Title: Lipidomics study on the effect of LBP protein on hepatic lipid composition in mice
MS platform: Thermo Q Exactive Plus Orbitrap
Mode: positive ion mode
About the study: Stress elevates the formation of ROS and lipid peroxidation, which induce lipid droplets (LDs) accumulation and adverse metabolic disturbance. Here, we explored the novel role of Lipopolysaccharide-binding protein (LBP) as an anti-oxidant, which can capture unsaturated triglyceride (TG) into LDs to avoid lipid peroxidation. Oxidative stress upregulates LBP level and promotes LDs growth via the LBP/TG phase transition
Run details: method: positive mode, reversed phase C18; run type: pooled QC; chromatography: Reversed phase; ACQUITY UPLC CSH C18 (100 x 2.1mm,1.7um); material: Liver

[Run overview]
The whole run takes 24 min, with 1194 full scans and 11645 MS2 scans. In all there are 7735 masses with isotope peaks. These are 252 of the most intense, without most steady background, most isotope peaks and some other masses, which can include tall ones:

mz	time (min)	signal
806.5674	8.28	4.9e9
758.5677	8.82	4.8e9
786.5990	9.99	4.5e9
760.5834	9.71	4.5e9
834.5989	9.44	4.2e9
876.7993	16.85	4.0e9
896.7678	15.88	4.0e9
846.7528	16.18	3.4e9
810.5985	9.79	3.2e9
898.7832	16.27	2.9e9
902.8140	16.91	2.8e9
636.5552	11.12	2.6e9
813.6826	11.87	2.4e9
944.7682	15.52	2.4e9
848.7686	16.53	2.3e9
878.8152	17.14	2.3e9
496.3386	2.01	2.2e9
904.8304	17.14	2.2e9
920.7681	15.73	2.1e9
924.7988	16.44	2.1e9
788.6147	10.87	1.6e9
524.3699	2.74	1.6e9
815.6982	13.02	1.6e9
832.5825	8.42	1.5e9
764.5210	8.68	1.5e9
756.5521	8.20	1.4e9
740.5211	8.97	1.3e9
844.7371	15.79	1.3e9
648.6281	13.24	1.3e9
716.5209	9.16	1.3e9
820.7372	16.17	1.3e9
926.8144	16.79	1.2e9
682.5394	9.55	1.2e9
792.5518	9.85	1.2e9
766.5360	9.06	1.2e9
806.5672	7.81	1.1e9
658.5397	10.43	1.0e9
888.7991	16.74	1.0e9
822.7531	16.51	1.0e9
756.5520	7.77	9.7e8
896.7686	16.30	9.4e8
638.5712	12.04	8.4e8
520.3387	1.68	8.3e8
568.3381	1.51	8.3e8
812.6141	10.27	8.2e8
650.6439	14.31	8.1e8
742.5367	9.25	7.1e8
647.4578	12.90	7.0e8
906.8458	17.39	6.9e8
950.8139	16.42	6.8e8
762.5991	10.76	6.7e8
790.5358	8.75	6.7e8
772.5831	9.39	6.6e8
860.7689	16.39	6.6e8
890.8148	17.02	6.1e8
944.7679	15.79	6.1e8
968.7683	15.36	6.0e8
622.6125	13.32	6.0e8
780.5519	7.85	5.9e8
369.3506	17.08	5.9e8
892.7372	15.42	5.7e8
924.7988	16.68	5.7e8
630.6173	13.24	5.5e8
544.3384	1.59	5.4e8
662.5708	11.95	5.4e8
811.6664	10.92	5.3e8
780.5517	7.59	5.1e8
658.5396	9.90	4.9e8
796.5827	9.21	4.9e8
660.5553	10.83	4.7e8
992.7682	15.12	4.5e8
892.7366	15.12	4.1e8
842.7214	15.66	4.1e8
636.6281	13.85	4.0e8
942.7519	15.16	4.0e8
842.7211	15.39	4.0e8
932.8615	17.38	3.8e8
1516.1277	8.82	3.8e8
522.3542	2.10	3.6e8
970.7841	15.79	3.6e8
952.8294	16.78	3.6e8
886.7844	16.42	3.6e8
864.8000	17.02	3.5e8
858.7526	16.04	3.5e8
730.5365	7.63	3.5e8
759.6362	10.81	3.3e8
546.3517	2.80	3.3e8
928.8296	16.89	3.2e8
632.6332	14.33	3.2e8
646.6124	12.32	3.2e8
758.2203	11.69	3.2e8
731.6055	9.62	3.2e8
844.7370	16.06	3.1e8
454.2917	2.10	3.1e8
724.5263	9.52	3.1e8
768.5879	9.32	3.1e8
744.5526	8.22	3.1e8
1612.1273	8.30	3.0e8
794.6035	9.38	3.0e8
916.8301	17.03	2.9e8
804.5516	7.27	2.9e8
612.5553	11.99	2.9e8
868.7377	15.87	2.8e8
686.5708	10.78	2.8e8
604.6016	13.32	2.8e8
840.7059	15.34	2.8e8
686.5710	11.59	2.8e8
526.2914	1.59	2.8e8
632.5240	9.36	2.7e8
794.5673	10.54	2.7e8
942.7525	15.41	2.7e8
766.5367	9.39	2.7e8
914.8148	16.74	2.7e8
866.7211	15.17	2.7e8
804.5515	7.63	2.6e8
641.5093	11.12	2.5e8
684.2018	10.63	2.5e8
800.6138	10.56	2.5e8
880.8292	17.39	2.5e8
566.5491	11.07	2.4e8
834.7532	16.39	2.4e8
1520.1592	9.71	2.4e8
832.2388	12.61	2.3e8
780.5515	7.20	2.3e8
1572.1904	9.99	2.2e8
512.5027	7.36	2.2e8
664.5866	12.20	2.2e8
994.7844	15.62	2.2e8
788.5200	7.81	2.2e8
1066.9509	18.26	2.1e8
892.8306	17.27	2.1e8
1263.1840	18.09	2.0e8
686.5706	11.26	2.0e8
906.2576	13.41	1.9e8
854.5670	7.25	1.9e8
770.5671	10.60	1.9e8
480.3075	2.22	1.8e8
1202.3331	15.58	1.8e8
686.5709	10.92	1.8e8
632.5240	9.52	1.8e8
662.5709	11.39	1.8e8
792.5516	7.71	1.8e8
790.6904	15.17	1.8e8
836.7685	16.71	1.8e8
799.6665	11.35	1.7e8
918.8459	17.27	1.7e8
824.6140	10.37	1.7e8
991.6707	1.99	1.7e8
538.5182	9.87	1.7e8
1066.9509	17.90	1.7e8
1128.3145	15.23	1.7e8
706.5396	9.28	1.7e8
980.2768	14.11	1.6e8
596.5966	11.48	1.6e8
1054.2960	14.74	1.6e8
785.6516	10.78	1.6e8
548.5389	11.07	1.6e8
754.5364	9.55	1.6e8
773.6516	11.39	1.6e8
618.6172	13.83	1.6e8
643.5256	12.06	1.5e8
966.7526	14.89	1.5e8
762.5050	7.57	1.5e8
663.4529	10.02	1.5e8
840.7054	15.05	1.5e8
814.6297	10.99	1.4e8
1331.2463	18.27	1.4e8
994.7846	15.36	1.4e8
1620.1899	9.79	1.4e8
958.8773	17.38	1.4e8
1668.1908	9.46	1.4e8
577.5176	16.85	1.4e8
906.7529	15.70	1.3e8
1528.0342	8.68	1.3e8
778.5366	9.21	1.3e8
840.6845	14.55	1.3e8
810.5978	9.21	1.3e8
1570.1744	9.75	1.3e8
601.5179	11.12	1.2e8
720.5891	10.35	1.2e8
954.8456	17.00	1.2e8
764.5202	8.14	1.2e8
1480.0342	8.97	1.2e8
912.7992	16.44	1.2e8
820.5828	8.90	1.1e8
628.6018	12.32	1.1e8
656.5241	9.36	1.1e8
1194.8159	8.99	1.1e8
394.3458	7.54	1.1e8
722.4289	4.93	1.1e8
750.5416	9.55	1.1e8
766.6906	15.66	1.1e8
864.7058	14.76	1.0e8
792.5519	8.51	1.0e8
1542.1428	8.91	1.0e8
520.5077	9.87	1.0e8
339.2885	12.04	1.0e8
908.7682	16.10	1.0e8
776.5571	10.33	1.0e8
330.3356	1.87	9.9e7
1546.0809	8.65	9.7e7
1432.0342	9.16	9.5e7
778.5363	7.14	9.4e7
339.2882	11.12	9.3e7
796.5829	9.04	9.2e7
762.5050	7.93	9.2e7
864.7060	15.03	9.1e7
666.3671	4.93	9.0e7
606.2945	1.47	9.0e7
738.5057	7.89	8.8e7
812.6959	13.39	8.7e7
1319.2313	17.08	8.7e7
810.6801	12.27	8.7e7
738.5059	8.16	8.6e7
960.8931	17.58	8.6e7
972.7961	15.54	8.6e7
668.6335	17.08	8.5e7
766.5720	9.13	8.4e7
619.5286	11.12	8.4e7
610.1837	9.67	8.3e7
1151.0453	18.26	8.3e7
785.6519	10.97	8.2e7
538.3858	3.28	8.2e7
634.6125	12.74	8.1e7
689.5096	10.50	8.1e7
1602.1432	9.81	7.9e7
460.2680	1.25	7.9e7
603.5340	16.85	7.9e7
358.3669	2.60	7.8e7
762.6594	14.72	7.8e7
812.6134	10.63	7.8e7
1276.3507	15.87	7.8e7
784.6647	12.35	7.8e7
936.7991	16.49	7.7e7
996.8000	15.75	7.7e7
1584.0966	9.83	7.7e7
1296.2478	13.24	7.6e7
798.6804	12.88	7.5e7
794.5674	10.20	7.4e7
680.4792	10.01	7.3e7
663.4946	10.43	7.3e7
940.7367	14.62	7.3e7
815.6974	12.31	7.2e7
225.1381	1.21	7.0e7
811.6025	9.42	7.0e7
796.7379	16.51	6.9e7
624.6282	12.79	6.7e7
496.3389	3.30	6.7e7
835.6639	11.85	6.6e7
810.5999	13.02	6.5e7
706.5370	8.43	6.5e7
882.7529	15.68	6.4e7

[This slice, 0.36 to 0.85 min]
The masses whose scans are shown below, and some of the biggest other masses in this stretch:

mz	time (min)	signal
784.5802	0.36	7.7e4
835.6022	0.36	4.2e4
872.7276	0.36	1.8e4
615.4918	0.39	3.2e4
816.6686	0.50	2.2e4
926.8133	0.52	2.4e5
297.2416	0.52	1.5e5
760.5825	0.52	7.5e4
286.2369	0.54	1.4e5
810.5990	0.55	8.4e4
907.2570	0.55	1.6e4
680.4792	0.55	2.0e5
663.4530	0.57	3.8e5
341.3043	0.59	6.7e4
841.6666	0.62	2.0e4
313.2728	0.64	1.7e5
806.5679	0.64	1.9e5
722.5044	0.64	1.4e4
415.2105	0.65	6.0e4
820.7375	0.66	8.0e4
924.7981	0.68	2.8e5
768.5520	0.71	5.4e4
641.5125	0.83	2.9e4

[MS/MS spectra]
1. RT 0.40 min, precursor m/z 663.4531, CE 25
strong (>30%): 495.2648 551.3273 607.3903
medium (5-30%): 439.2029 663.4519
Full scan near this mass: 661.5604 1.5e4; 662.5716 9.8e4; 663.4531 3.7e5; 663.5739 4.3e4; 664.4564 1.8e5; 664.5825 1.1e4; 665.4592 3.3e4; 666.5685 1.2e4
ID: Neutral formula C42H63O4P ([M+H]+); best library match Tris(2,4-di-tert-butylphenyl)phosphate, SMILES CC(C)(C)c1ccc(OP(=O)(Oc2ccc(C(C)(C)C)cc2C(C)(C)C)Oc2ccc(C(C)(C)C)cc2C(C)(C)C)c(C(C)(C)C)c1.
Annotated peaks: 439.2029 C26H32O4P+; 495.2648 C30H40O4P+; 551.3273 C34H48O4P+; 607.3903 C38H56O4P+; 663.4519 C42H64O4P+ precursor

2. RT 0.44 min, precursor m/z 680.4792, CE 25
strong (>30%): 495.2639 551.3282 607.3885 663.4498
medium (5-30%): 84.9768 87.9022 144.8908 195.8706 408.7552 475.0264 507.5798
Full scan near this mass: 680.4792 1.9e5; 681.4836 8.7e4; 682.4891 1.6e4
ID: Composition C42H67NO4P+; not identified further. This ion alone may not settle the call.

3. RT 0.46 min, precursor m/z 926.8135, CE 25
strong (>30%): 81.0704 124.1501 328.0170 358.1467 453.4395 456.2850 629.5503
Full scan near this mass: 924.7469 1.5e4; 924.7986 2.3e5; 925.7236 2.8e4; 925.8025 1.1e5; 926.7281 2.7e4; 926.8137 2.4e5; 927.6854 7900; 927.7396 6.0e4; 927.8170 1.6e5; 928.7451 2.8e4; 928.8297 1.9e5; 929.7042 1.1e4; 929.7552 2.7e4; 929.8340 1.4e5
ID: Ion formula probably C59H108NO6+.

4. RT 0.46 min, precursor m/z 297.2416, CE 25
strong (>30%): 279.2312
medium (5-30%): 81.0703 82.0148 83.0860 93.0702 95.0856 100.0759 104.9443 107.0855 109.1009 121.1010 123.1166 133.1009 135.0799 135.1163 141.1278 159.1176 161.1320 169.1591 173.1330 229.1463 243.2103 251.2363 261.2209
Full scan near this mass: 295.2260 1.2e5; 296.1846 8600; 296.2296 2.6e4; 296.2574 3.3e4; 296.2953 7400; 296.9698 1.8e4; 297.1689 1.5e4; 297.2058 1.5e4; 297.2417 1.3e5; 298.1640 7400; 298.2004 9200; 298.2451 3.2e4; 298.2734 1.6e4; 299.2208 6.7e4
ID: Composition C18H33O3+; not identified further. (p = 1.00).
Annotated peaks: 81.0703 C6H9+; 83.0860 C6H11+; 93.0702 C7H9+; 95.0856 C7H11+; 107.0855 C8H11+; 109.1009 C8H13+; 121.1010 C9H13+; 123.1166 C9H15+; 133.1009 C10H13+; 135.0799 C9H11O+; 135.1163 C10H15+; 141.1278 C9H17O+; 159.1176 C12H15+; 161.1320 C12H17+; 169.1591 C11H21O+; 243.2103 C18H27+; 251.2363 C17H31O+; 261.2209 C18H29O+; 279.2312 C18H31O2+

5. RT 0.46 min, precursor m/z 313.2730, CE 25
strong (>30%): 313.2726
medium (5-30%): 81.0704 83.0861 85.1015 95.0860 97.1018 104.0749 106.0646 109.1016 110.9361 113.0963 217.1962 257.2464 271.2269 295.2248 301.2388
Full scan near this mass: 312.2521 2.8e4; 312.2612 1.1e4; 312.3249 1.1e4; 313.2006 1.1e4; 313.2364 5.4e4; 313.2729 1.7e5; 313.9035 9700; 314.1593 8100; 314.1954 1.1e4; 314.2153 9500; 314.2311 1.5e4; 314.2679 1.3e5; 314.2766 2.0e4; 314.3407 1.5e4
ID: Tentatively the lipid MG 16:0 (C19H38O4, [M+H-H2O]+). (p = 0.66).
Annotated peaks: 81.0704 C6H9+; 83.0861 C6H11+; 85.1015 C6H13+; 95.0860 C7H11+; 97.1018 C7H13+; 109.1016 C8H13+; 113.0963 C7H13O+; 217.1962 C16H25+; 271.2269 C16H31O3+; 313.2726 C19H37O3+ precursor

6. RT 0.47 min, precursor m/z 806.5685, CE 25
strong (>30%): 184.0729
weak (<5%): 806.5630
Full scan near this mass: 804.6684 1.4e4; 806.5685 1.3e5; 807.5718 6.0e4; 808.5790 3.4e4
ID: PC 38:6, C46H80NO8P, [M+H]+; phosphatidylcholine by its class-specific fragments.
Annotated peaks: 184.0729 C5H15NO4P+; 806.5630 C46H81NO8P+ precursor

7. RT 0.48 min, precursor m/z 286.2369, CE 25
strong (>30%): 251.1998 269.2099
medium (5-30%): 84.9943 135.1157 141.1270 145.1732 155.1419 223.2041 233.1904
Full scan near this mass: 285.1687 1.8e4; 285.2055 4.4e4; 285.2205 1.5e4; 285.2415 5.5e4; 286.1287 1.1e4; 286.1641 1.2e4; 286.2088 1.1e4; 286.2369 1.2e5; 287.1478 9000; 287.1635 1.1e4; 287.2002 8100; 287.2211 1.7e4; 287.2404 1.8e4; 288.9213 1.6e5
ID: Composition C16H32NO3+; not identified further. This scan alone may not settle the call.

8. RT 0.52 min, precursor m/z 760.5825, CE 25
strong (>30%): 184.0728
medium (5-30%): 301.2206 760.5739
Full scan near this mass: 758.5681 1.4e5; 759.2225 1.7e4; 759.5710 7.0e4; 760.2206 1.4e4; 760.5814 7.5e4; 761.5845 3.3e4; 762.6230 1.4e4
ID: Fragments are those of a phosphatidylcholine. Mass fits PC 34:1, C42H82NO8P, as [M+H]+.
Annotated peaks: 184.0728 C5H15NO4P+

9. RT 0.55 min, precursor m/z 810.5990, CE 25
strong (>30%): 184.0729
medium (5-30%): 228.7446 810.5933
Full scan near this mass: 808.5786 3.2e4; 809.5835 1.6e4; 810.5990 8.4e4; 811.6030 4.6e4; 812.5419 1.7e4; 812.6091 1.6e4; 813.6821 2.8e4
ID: Fragments are those of a phosphatidylcholine. Mass fits PC 38:4, C46H84NO8P, as [M+H]+. Only the total of carbons and double bonds is known.
Annotated peaks: 184.0729 C5H15NO4P+; 810.5933 C46H85NO8P+ precursor

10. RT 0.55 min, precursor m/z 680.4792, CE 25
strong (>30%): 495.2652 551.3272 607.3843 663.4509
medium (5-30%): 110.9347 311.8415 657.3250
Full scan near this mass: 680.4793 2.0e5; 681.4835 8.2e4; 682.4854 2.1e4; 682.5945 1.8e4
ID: Composition C42H67NO4P+; not identified further. This ion alone may not settle the call.

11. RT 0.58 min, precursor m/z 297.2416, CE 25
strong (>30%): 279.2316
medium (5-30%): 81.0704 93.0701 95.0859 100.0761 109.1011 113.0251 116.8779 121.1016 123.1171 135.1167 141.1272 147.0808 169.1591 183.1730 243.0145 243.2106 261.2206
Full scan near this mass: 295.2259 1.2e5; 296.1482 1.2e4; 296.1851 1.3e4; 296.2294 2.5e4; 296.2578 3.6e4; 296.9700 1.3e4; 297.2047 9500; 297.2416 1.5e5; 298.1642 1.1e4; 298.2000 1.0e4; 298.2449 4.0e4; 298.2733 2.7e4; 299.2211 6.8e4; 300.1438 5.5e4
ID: Composition C18H33O3+; not identified further. (p = 1.00).
Annotated peaks: 81.0704 C6H9+; 93.0701 C7H9+; 95.0859 C7H11+; 109.1011 C8H13+; 121.1016 C9H13+; 123.1171 C9H15+; 135.1167 C10H15+; 141.1272 C9H17O+; 147.0808 C10H11O+; 169.1591 C11H21O+; 243.2106 C18H27+; 261.2206 C18H29O+; 279.2316 C18H31O2+

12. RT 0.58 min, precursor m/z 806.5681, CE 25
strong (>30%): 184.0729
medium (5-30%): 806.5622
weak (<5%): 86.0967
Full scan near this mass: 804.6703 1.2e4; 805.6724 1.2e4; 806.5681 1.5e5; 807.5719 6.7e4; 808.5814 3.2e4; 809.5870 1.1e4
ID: Lipid: PC 38:6 (C46H80NO8P, [M+H]+). Sum composition; the individual chains are not resolved.
Annotated peaks: 86.0967 C5H12N+; 184.0729 C5H15NO4P+; 806.5622 C46H81NO8P+ precursor

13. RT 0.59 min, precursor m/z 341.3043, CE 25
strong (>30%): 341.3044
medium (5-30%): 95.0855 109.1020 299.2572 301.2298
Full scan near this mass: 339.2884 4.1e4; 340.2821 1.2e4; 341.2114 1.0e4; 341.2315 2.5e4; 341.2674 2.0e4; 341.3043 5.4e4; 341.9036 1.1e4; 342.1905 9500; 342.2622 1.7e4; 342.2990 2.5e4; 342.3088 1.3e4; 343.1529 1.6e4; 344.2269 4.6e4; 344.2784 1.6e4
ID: Composition C21H41O3+; not identified further. Possibly formed in the source. (p = 0.97).
Annotated peaks: 95.0855 C7H11+; 109.1020 C8H13+; 341.3044 C21H41O3+ precursor

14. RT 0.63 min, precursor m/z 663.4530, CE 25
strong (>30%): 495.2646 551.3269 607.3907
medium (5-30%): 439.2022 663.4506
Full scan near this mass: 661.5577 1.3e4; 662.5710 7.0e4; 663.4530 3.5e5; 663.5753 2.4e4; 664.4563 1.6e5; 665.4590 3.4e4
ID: [M+H]+ of Tris(2,4-di-tert-butylphenyl)phosphate (C42H63O4P); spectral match. CC(C)(C)c1ccc(OP(=O)(Oc2ccc(C(C)(C)C)cc2C(C)(C)C)Oc2ccc(C(C)(C)C)cc2C(C)(C)C)c(C(C)(C)C)c1.
Annotated peaks: 439.2022 C26H32O4P+; 495.2646 C30H40O4P+; 551.3269 C34H48O4P+; 607.3907 C38H56O4P+; 663.4506 C42H64O4P+ precursor

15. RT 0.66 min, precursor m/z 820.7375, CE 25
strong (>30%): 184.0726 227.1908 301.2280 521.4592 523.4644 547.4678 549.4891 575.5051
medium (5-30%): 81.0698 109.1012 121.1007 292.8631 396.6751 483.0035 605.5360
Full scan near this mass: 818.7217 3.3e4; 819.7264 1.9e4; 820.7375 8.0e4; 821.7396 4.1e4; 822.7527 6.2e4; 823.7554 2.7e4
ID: [M+NH4]+ of TG 48:2, C51H94O6 (rule-based lipid annotation).
Annotated peaks: 81.0698 C6H9+; 109.1012 C8H13+; 121.1007 C9H13+; 521.4592 C33H61O4+; 549.4891 C35H65O4+; 575.5051 C37H67O4+

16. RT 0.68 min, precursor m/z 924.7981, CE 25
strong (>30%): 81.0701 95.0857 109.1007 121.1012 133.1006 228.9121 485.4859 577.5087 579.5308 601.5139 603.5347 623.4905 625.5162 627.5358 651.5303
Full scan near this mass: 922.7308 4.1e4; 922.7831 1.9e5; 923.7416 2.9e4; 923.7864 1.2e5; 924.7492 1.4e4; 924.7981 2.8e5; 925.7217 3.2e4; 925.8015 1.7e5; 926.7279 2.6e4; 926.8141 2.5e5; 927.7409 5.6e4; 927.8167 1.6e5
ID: Composition C59H106NO6+; not identified further. (p = 1.00).
Annotated peaks: 81.0701 C6H9+; 95.0857 C7H11+; 109.1007 C8H13+; 121.1012 C9H13+; 133.1006 C10H13+; 577.5087 C36H67NO4+•; 603.5347 C39H71O4+; 623.4905 C40H65NO4+•; 627.5358 C41H71O4+

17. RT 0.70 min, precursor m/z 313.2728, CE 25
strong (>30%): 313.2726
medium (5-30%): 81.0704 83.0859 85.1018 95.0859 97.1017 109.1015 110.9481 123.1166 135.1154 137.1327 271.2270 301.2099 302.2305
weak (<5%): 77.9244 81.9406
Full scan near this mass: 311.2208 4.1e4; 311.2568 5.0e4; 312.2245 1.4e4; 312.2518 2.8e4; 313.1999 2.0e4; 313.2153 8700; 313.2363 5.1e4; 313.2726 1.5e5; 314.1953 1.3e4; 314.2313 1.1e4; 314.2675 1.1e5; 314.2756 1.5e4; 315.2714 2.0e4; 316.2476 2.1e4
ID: Composition C19H37O3+; not identified further. Possibly formed in the source. (p = 1.00).
Annotated peaks: 81.0704 C6H9+; 83.0859 C6H11+; 85.1018 C6H13+; 95.0859 C7H11+; 97.1017 C7H13+; 109.1015 C8H13+; 123.1166 C9H15+; 137.1327 C10H17+; 271.2270 C16H31O3+; 313.2726 C19H37O3+ precursor

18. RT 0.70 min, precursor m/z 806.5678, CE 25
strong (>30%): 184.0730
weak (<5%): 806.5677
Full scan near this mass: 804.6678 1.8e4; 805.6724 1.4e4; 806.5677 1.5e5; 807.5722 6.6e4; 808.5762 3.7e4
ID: [M+H]+ of PC 38:6, C46H80NO8P (rule-based lipid annotation).
Annotated peaks: 184.0730 C5H15NO4P+; 806.5677 C46H81NO8P+ precursor

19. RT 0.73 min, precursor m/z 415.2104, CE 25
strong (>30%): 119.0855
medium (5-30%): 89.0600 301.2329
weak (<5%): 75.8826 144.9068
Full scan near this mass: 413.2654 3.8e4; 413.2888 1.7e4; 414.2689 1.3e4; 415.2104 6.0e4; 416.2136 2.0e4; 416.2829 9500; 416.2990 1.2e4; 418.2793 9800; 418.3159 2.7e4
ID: Composition C24H31O6+; not identified further. (p = 0.92).
Annotated peaks: 119.0855 C9H11+

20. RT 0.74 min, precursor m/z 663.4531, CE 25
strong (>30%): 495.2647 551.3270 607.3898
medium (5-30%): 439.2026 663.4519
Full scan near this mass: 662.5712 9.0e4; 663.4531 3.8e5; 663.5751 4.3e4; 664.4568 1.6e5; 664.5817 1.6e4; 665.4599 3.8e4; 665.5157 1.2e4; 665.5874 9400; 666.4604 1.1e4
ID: Neutral formula C42H63O4P ([M+H]+); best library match Tris(2,4-di-tert-butylphenyl)phosphate, SMILES CC(C)(C)c1ccc(OP(=O)(Oc2ccc(C(C)(C)C)cc2C(C)(C)C)Oc2ccc(C(C)(C)C)cc2C(C)(C)C)c(C(C)(C)C)c1. Belongs to Organic acids and derivatives / Organic phosphoric acids and derivatives.
Annotated peaks: 439.2026 C26H32O4P+; 495.2647 C30H40O4P+; 551.3270 C34H48O4P+; 607.3898 C38H56O4P+; 663.4519 C42H64O4P+ precursor

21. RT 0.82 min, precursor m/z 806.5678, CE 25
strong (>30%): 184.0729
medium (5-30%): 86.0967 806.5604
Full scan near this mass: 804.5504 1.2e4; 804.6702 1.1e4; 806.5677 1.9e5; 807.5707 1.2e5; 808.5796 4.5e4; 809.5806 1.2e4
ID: PC 38:6, C46H80NO8P, [M+H]+; phosphatidylcholine by its class-specific fragments.
Annotated peaks: 86.0967 C5H12N+; 184.0729 C5H15NO4P+

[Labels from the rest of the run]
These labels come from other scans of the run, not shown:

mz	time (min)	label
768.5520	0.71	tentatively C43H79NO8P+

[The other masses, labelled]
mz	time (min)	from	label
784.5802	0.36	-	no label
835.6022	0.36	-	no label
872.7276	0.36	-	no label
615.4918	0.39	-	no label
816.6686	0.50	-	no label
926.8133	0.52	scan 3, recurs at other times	tentatively C59H108NO6+ (perhaps background, or a peak's tail)
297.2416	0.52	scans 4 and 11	C18H33O3+
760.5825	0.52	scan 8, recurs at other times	PC 34:1, C42H82NO8P [M+H]+ (perhaps background, or a peak's tail)
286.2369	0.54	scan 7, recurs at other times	probably C16H32NO3+ (perhaps background, or a peak's tail)
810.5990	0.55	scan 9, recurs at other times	PC 38:4, C46H84NO8P [M+H]+ (perhaps background, or a peak's tail)
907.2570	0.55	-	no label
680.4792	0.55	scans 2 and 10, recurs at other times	probably C42H67NO4P+ (perhaps background, or a peak's tail)
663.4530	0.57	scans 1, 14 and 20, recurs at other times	putatively Tris(2,4-di-tert-butylphenyl)phosphate, C42H63O4P [M+H]+, usually a lab contaminant (perhaps background, or a peak's tail)
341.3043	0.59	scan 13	C21H41O3+
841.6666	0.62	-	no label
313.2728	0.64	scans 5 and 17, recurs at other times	tentatively MG 16:0, C19H38O4 [M+H-H2O]+ (perhaps background, or a peak's tail)
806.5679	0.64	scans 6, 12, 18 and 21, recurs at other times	PC 38:6, C46H80NO8P [M+H]+ (perhaps background, or a peak's tail)
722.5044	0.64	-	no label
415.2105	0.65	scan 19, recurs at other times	C24H31O6+ (perhaps background, or a peak's tail)
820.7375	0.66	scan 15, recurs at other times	TG 48:2, C51H94O6 [M+NH4]+ (perhaps background, or a peak's tail)
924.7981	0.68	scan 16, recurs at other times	C59H106NO6+ (perhaps background, or a peak's tail)
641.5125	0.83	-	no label